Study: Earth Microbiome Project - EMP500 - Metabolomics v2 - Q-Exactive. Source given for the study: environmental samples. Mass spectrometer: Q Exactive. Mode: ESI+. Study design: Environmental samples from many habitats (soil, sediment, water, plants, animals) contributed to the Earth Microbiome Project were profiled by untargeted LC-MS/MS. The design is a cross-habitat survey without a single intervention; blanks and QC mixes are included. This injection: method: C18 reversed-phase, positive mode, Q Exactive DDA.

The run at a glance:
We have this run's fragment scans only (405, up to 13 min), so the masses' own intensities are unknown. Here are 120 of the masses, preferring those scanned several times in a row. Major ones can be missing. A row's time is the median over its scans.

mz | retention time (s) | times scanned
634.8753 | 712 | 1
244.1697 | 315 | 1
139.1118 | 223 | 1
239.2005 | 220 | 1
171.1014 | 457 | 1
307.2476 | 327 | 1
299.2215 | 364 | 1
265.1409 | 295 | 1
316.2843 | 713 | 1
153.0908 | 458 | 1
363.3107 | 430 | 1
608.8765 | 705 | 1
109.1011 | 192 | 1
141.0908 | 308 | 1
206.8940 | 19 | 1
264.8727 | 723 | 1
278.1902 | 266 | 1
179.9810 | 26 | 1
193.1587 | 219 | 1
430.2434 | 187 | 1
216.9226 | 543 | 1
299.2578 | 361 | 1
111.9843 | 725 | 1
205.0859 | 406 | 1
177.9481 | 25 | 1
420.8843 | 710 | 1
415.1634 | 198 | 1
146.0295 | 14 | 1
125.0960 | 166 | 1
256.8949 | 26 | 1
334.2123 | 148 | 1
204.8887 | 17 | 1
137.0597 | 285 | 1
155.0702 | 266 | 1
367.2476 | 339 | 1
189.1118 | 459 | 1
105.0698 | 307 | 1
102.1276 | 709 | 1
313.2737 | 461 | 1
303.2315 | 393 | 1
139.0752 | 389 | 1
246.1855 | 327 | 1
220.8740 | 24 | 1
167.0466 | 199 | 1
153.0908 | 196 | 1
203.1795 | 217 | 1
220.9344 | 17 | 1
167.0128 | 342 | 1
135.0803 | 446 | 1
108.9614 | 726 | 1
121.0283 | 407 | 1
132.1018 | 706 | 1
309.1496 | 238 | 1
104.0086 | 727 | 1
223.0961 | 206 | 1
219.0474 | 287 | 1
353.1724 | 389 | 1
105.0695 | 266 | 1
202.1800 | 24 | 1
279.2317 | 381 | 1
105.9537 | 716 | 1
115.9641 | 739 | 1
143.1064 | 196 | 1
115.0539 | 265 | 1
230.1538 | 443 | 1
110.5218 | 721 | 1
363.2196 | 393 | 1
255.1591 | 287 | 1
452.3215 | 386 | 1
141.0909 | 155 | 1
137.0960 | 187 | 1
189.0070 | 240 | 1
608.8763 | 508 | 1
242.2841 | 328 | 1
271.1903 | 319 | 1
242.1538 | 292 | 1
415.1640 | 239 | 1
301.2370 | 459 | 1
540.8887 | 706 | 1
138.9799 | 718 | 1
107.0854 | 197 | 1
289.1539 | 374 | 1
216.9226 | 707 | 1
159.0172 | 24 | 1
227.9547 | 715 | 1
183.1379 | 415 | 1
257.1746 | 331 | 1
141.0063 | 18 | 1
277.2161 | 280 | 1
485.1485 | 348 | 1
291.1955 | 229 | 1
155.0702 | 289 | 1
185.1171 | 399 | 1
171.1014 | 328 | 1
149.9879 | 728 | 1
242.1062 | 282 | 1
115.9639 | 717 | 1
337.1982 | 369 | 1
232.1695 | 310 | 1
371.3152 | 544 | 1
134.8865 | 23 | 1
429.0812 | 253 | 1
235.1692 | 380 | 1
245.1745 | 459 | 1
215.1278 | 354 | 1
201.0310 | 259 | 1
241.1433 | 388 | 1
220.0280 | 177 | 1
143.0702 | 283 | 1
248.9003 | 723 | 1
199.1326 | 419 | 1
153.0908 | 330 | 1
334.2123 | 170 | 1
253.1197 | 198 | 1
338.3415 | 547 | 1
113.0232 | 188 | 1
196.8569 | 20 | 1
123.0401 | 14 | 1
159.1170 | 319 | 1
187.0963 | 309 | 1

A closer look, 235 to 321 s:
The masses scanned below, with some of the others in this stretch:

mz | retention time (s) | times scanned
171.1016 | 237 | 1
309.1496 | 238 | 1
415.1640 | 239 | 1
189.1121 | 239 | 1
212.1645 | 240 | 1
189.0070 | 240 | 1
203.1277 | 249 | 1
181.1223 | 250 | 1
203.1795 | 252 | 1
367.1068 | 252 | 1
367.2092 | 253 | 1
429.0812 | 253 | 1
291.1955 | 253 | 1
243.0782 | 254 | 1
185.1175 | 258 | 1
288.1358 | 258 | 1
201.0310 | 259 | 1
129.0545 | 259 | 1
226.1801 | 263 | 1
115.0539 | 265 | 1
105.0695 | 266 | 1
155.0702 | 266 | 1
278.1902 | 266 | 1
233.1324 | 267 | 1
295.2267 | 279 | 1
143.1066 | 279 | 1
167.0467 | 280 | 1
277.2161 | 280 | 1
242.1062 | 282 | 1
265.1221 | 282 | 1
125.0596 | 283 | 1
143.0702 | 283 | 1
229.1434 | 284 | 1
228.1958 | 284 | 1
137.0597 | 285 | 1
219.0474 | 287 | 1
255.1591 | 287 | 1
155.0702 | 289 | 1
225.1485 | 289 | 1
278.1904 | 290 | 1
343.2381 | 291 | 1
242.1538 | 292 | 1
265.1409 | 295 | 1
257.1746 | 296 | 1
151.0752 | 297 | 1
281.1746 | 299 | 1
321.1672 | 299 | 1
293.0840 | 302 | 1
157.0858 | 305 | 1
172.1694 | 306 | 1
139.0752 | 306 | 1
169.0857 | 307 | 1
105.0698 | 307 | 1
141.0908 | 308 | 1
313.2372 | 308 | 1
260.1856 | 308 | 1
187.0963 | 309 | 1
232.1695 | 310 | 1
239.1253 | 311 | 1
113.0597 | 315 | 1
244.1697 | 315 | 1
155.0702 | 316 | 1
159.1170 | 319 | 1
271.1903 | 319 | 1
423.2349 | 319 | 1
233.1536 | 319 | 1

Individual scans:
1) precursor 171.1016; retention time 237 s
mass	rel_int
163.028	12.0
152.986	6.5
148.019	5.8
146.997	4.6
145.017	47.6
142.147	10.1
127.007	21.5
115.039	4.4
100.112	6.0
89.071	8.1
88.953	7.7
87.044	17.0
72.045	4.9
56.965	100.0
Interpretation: Ion formula probably C9H15O3+. This spectrum alone may not be enough to confirm it. Much of the strong signal is not assigned to this ion.

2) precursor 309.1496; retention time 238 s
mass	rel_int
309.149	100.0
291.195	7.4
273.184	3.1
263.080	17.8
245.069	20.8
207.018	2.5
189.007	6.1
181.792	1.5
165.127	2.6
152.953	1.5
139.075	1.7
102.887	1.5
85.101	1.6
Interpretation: Small ions: 165.127 C11H17O+, 85.101 C6H13+.

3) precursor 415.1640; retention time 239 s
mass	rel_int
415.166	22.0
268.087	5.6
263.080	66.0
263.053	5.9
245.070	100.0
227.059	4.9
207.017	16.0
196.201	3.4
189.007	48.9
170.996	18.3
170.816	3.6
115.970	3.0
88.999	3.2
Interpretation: Tentative formulas, best first: C17H27N4O6S+ 0.21.

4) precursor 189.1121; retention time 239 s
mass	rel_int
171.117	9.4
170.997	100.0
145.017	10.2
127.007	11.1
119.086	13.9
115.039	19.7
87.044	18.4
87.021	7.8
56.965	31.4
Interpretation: Ion formula probably C9H17O4+.

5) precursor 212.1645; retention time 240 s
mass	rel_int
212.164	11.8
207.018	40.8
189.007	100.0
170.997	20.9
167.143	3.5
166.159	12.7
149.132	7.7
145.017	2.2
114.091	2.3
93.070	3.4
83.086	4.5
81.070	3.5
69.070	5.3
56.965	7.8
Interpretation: Ion formula probably C12H22NO2+. Much of the strong signal is not assigned to this ion.

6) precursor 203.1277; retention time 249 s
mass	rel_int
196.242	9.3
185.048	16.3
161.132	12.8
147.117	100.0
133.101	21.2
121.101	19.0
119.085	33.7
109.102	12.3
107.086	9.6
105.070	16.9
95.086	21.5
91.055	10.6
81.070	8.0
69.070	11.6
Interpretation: C10H19O4+; most likely C10H18O4 as [M+H]+. No structure assigned.

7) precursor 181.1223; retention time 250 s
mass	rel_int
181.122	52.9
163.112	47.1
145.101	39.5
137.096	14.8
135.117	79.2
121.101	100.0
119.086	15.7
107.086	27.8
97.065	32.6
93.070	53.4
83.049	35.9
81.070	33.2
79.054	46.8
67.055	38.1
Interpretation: Ion formula C11H17O2+; adduct and structure open.
Peak formulas, by exact mass: m/z 67.055 C5H7+; m/z 79.054 C6H7+; m/z 81.070 C6H9+; m/z 83.049 C5H7O+ (C6H10O lost); m/z 93.070 C7H9+ (C4H8O2 lost); m/z 97.065 C6H9O+ (C5H8O lost); m/z 107.086 C8H11+ (C3H6O2 lost); m/z 119.086 C9H11+ (C2H6O2 lost); m/z 121.101 C9H13+ (C2H4O2 lost); m/z 135.117 C10H15+ (CH2O2 lost); m/z 137.096 C9H13O+ (C2H4O lost); m/z 145.101 C11H13+ (2 H2O lost); m/z 163.112 C11H15O+ (H2O lost); m/z 181.122 C11H17O2+ (precursor)

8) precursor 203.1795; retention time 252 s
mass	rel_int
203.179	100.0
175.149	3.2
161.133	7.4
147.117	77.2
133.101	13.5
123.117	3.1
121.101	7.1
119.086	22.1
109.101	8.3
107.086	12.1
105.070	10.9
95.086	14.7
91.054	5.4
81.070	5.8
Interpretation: Ion formula C15H23+; adduct and structure open.
Peak formulas, by exact mass: m/z 81.070 C6H9+; m/z 91.054 C7H7+; m/z 95.086 C7H11+; m/z 105.070 C8H9+ (C7H14 lost); m/z 107.086 C8H11+ (C7H12 lost); m/z 109.101 C8H13+ (C7H10 lost); m/z 119.086 C9H11+ (C6H12 lost); m/z 121.101 C9H13+ (C6H10 lost); m/z 133.101 C10H13+ (C5H10 lost); m/z 147.117 C11H15+ (C4H8 lost); m/z 161.133 C12H17+ (C3H6 lost); m/z 175.149 C13H19+ (C2H4 lost); m/z 203.179 C15H23+ (precursor)

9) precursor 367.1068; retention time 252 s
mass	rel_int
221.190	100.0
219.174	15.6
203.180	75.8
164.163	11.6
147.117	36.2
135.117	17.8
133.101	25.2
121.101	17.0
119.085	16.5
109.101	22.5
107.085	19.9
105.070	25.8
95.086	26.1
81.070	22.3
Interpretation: Small ions: 147.117 C11H15+, 135.117 C10H15+, 133.101 C10H13+, 121.101 C9H13+, 119.085 C9H11+, 109.101 C8H13+, 107.085 C8H11+, 105.070 C8H9+, 95.086 C7H11+, 81.070 C6H9+.

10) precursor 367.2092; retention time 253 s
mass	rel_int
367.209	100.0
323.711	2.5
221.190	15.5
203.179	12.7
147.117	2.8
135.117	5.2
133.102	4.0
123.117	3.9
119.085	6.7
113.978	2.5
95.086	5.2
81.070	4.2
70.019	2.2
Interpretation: C18H32NaO6+; most likely C18H32O6 as [M+Na]+. No structure assigned. A better scan would help confirm this.
Peak formulas, by exact mass: m/z 81.070 C6H9+; m/z 95.086 C7H11+; m/z 119.085 C9H11+; m/z 123.117 C9H15+; m/z 133.102 C10H13+; m/z 135.117 C10H15+; m/z 147.117 C11H15+; m/z 203.179 C15H23+; m/z 221.190 C15H25O+; m/z 367.209 C18H32NaO6+ (precursor)

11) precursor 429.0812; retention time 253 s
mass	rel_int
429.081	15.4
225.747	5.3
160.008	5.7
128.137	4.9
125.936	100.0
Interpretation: Reads as inorganic or metal-containing ion.

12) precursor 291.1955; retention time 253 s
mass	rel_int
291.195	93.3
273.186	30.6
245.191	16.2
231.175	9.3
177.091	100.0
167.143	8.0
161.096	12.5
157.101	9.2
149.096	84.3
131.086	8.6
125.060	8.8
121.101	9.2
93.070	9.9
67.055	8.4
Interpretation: Ion formula C18H27O3+; adduct and structure open.
Peak formulas, by exact mass: m/z 67.055 C5H7+; m/z 93.070 C7H9+; m/z 121.101 C9H13+; m/z 125.060 C7H9O2+; m/z 131.086 C10H11+; m/z 149.096 C10H13O+; m/z 157.101 C12H13+; m/z 161.096 C11H13O+; m/z 167.143 C11H19O+; m/z 177.091 C11H13O2+; m/z 231.175 C16H23O+ (C2H4O2 lost); m/z 273.186 C18H25O2+ (H2O lost); m/z 291.195 C18H27O3+ (precursor)

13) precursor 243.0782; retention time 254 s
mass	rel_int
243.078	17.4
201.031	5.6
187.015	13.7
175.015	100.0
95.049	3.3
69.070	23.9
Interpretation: C11H16O4P+; most likely C11H15O4P as [M+H]+. No structure assigned.
Peak formulas, by exact mass: m/z 69.070 C5H9+; m/z 175.015 C6H8O4P+ (C5H8 lost); m/z 187.015 C7H8O4P+ (C4H8 lost); m/z 201.031 C8H10O4P+ (C3H6 lost); m/z 243.078 C11H16O4P+ (precursor)
Chance of each structure for C11H15O4P [M+H]+: CC1(C)COP(=O)(Oc2ccccc2)OC1: 0.49; CC1(C)CCOP(=O)(Oc2ccccc2)O1: 0.08; CC1CC(C)OP(=O)(Oc2ccccc2)O1: 0.03; not listed: 0.40

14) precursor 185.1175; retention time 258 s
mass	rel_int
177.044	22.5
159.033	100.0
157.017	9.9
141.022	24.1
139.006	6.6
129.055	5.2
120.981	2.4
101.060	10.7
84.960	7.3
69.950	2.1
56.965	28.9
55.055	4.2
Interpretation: Small ions: 129.055 C6H9O3+, 101.060 C5H9O2+.

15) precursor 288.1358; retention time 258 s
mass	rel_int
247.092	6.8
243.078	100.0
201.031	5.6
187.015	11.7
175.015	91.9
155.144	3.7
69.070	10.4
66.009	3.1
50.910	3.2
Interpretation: Precursor loses C2H7N to 243.078. Small ions: 69.070 C5H9+. Tentative formulas, best first: C13H23NO4P+ 0.13.

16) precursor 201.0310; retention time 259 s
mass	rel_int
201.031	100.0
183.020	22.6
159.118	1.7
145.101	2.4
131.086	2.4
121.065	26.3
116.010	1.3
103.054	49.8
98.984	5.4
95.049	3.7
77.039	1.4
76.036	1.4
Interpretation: Ion formula probably C10H10KO2+. This ion alone may not settle the call.
Peak formulas, by exact mass: m/z 95.049 C6H7O+; m/z 98.984 C2H4KO2+; m/z 103.054 C8H7+ (C2H3KO2 lost); m/z 121.065 C8H9O+ (C2HKO lost); m/z 183.020 C10H8KO+ (H2O lost); m/z 201.031 C10H10KO2+ (precursor)

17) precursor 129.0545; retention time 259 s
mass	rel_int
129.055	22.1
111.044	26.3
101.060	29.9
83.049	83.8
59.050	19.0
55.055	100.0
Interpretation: C6H9O3+; most likely C6H8O3 as [M+H]+. No structure assigned. Class: Lactones.
Peak formulas, by exact mass: m/z 55.055 C4H7+ (C2H2O3 lost); m/z 59.050 C3H7O+ (C3H2O2 lost); m/z 83.049 C5H7O+ (CH2O2 lost); m/z 101.060 C5H9O2+ (CO lost); m/z 111.044 C6H7O2+ (H2O lost); m/z 129.055 C6H9O3+ (precursor)
Chance of each structure for C6H8O3 [M+H]+: Oxepane-2,7-dione, O=C1CCCCC(=O)O1: 0.14; not listed: 0.86

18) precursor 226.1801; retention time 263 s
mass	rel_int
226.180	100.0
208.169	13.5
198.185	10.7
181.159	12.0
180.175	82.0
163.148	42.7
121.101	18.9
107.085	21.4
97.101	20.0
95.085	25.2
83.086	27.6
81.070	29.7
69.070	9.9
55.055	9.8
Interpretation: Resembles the [M+H-H2O]+ spectrum of FA 13:1;O2 (m/z 227.1642); the precursor differs by +HN -O. That gives C13H24NO2+. Reads as O replaced by NH (such as acid to amide). The link is tentative.
Peak formulas, by exact mass: m/z 55.055 C4H7+; m/z 69.070 C5H9+; m/z 81.070 C6H9+; m/z 83.086 C6H11+; m/z 95.085 C7H11+; m/z 97.101 C7H13+; m/z 107.085 C8H11+; m/z 121.101 C9H13+; m/z 163.148 C12H19+ (CH5NO2 lost); m/z 180.175 C12H22N+ (CH2O2 lost); m/z 181.159 C12H21O+ (CH3NO lost); m/z 226.180 C13H24NO2+ (precursor)

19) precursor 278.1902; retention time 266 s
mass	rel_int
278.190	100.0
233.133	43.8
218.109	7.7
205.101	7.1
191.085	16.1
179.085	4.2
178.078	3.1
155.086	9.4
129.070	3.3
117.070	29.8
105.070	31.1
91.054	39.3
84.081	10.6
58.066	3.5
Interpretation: [M+H]+ of Amitriptyline (C20H23N); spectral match. CN(C)CCC=C1c2ccccc2CCc2ccccc21 Stereochemistry is not determined. (Dibenzocycloheptenes).
Peak formulas, by exact mass: m/z 58.066 C3H8N+ dimethyliminium; m/z 84.081 C5H10N+; m/z 91.054 C7H7+ benzyl/tropylium; m/z 105.070 C8H9+; m/z 117.070 C9H9+; m/z 129.070 C10H9+; m/z 155.086 C12H11+; m/z 179.085 C14H11+ (C6H13N lost); m/z 191.085 C15H11+ (C5H13N lost); m/z 205.101 C16H13+ from *C=C1c2ccccc2CCc2ccccc21; m/z 218.109 C17H14+•; m/z 233.133 C18H17+ (C2H7N lost); m/z 278.190 C20H24N+ (precursor)

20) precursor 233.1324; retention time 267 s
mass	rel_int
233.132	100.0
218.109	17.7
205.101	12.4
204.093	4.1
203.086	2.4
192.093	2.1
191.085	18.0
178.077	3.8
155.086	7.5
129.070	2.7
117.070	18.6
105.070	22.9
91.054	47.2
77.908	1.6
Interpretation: Ion formula C18H17+; adduct and structure open.
Peak formulas, by exact mass: m/z 91.054 C7H7+; m/z 105.070 C8H9+; m/z 117.070 C9H9+; m/z 129.070 C10H9+; m/z 155.086 C12H11+ (C6H6 lost); m/z 191.085 C15H11+ (C3H6 lost); m/z 203.086 C16H11+ (C2H6 lost); m/z 205.101 C16H13+ (C2H4 lost); m/z 218.109 C17H14+•; m/z 233.132 C18H17+ (precursor)

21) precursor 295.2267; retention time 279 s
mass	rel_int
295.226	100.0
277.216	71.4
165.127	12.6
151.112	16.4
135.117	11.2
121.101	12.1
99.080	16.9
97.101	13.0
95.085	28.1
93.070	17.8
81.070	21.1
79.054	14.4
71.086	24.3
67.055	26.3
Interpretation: Ion formula C18H31O3+; adduct and structure open.
Peak formulas, by exact mass: m/z 67.055 C5H7+; m/z 71.086 C5H11+; m/z 79.054 C6H7+; m/z 81.070 C6H9+; m/z 93.070 C7H9+; m/z 95.085 C7H11+; m/z 97.101 C7H13+; m/z 99.080 C6H11O+; m/z 121.101 C9H13+; m/z 135.117 C10H15+; m/z 151.112 C10H15O+; m/z 165.127 C11H17O+; m/z 277.216 C18H29O2+ (H2O lost); m/z 295.226 C18H31O3+ (precursor)

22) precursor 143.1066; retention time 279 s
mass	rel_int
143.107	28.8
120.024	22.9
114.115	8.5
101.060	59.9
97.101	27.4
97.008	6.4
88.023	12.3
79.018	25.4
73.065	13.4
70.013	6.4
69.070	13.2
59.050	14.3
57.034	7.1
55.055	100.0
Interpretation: C8H15O2+; most likely C8H14O2 as [M+H]+. No structure assigned.
Peak formulas, by exact mass: m/z 55.055 C4H7+ (C4H8O2 lost); m/z 57.034 C3H5O+ (C5H10O lost); m/z 59.050 C3H7O+ (C5H8O lost); m/z 69.070 C5H9+ (C3H6O2 lost); m/z 73.065 C4H9O+ (C4H6O lost); m/z 97.101 C7H13+ (CH2O2 lost); m/z 101.060 C5H9O2+ (C3H6 lost); m/z 143.107 C8H15O2+ (precursor)

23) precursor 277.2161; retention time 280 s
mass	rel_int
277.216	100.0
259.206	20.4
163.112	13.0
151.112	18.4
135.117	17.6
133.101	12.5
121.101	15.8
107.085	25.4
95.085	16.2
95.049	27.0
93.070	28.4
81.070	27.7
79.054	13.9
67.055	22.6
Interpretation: Ion formula C18H29O2+; adduct and structure open.
Peak formulas, by exact mass: m/z 67.055 C5H7+; m/z 79.054 C6H7+; m/z 81.070 C6H9+; m/z 93.070 C7H9+; m/z 95.049 C6H7O+; m/z 95.085 C7H11+; m/z 107.085 C8H11+; m/z 121.101 C9H13+; m/z 133.101 C10H13+; m/z 135.117 C10H15+; m/z 151.112 C10H15O+; m/z 163.112 C11H15O+; m/z 259.206 C18H27O+ (H2O lost); m/z 277.216 C18H29O2+ (precursor)

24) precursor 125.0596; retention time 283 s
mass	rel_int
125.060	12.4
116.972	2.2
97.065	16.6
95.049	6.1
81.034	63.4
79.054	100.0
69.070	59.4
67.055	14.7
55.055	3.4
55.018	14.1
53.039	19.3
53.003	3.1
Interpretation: Ion formula C7H9O2+; adduct and structure open.
Peak formulas, by exact mass: m/z 53.039 C4H5+ (C3H4O2 lost); m/z 55.018 C3H3O+ (C4H6O lost); m/z 67.055 C5H7+ (C2H2O2 lost); m/z 69.070 C5H9+ (C2O2 lost); m/z 79.054 C6H7+ (CH2O2 lost); m/z 81.034 C5H5O+ (C2H4O lost); m/z 95.049 C6H7O+ (CH2O lost); m/z 97.065 C6H9O+ (CO lost); m/z 125.060 C7H9O2+ (precursor)

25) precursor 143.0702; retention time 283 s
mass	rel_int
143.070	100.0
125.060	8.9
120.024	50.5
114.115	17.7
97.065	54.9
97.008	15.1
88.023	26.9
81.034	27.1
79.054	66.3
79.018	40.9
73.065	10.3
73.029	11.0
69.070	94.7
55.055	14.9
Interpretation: Ion formula C7H11O3+; adduct and structure open.
Peak formulas, by exact mass: m/z 55.055 C4H7+ (C3H4O3 lost); m/z 69.070 C5H9+ (C2H2O3 lost); m/z 73.029 C3H5O2+ (C4H6O lost); m/z 73.065 C4H9O+ (C3H2O2 lost); m/z 79.018 C5H3O+; m/z 79.054 C6H7+ (CH2O2 + H2O lost); m/z 81.034 C5H5O+ (C2H6O2 lost); m/z 97.065 C6H9O+ (CH2O2 lost); m/z 125.060 C7H9O2+ (H2O lost); m/z 143.070 C7H11O3+ (precursor)

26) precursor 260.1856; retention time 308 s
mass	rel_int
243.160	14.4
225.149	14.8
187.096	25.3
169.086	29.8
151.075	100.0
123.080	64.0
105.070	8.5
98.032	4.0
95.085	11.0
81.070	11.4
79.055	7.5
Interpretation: C13H26NO4+; most likely C13H22O4 as [M+NH4]+. No structure assigned.
Peak formulas, by exact mass: m/z 79.055 C6H7+; m/z 81.070 C6H9+; m/z 95.085 C7H11+; m/z 105.070 C8H9+; m/z 123.080 C8H11O+; m/z 187.096 C9H15O4+ (C4H11N lost); m/z 225.149 C13H21O3+ (H2O + NH3 lost); m/z 243.160 C13H23O4+ (NH3 lost)

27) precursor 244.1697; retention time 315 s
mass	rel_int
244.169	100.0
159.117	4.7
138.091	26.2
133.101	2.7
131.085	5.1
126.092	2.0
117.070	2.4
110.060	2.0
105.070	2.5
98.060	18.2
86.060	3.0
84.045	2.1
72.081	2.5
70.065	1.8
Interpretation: Ion formula probably C16H22NO+.
Peak formulas, by exact mass: m/z 70.065 C4H8N+; m/z 72.081 C4H10N+; m/z 84.045 C4H6NO+; m/z 86.060 C4H8NO+; m/z 98.060 C5H8NO+; m/z 105.070 C8H9+; m/z 110.060 C6H8NO+; m/z 117.070 C9H9+; m/z 126.092 C7H12NO+; m/z 131.085 C10H11+; m/z 133.101 C10H13+; m/z 138.091 C8H12NO+; m/z 159.117 C12H15+ (C4H7NO lost); m/z 244.169 C16H22NO+ (precursor)

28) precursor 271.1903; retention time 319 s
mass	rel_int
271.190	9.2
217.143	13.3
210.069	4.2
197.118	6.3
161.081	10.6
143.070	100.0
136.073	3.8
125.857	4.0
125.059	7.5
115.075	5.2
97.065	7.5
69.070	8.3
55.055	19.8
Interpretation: Ion formula C15H27O4+; adduct and structure open. Class: Fatty Acyls.
Peak formulas, by exact mass: m/z 55.055 C4H7+; m/z 69.070 C5H9+; m/z 97.065 C6H9O+; m/z 115.075 C6H11O2+; m/z 125.059 C7H9O2+; m/z 143.070 C7H11O3+; m/z 161.081 C7H13O4+; m/z 197.118 C11H17O3+ (C4H10O lost); m/z 217.143 C11H21O4+ (C4H6 lost); m/z 271.190 C15H27O4+ (precursor)

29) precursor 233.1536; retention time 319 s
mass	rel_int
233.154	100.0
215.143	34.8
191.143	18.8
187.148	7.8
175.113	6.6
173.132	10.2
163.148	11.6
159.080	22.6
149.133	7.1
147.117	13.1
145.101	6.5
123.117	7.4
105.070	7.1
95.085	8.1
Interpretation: Ion formula C15H21O2+; adduct and structure open.
Peak formulas, by exact mass: m/z 95.085 C7H11+; m/z 105.070 C8H9+; m/z 123.117 C9H15+; m/z 145.101 C11H13+ (C4H8O2 lost); m/z 147.117 C11H15+ (C4H6O2 lost); m/z 149.133 C11H17+ (C4H4O2 lost); m/z 159.080 C11H11O+ (C4H10O lost); m/z 163.148 C12H19+ (C3H2O2 lost); m/z 173.132 C13H17+ (C2H4O2 lost); m/z 175.113 C12H15O+ (C3H6O lost); m/z 187.148 C14H19+ (CH2O2 lost); m/z 191.143 C13H19O+ (C2H2O lost); m/z 215.143 C15H19O+ (H2O lost); m/z 233.154 C15H21O2+ (precursor)

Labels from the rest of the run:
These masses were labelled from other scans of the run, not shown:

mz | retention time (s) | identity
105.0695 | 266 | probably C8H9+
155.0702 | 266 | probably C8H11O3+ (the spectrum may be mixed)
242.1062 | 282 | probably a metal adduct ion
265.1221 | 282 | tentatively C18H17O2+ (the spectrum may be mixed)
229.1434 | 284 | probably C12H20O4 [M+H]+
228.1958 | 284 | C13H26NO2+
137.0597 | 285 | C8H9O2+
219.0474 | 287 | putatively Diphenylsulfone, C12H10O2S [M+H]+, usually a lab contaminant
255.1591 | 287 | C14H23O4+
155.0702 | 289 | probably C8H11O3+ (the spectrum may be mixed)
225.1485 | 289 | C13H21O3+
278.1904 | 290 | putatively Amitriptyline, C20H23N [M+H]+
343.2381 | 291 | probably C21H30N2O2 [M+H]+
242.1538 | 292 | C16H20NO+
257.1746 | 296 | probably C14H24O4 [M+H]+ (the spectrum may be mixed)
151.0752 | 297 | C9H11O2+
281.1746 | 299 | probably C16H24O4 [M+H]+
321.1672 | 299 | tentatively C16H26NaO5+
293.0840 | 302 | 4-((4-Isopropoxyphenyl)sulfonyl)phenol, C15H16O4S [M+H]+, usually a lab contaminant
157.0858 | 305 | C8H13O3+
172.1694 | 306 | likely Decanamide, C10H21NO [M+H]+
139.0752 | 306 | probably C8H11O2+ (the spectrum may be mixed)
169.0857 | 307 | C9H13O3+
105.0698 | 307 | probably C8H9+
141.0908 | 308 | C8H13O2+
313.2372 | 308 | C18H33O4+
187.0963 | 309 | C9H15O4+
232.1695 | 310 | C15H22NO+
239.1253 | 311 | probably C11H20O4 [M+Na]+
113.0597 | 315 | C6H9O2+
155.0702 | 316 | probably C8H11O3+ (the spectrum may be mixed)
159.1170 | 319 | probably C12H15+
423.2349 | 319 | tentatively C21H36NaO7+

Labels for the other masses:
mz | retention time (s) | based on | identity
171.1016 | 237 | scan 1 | tentatively C9H15O3+ (the spectrum may be mixed)
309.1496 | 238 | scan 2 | unknown
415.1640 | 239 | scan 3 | unknown
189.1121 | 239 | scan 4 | tentatively C9H17O4+
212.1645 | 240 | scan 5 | tentatively C12H22NO2+ (the spectrum may be mixed)
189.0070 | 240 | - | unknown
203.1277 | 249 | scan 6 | probably C10H18O4 [M+H]+
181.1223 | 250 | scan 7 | C11H17O2+
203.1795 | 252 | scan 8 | C15H23+
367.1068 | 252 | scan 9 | unknown
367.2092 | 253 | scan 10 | probably C18H32O6 [M+Na]+
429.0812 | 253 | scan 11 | probably an inorganic or metal-containing ion
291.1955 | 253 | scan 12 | C18H27O3+
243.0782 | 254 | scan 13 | probably C11H15O4P [M+H]+
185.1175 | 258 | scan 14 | unknown
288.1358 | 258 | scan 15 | unknown
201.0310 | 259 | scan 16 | tentatively C10H10KO2+
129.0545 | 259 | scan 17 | probably C6H8O3 [M+H]+
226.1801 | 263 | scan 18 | C13H24NO2+
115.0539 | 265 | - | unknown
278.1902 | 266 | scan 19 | putatively Amitriptyline, C20H23N [M+H]+
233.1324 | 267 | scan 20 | C18H17+
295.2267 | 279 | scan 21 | C18H31O3+
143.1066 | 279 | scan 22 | probably C8H14O2 [M+H]+
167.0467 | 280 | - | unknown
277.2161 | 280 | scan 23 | C18H29O2+
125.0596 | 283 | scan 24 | C7H9O2+
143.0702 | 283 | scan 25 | C7H11O3+
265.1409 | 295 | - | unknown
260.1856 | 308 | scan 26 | probably C13H22O4 [M+NH4]+
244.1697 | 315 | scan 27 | tentatively C16H22NO+
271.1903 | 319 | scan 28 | C15H27O4+
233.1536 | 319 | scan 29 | C15H21O2+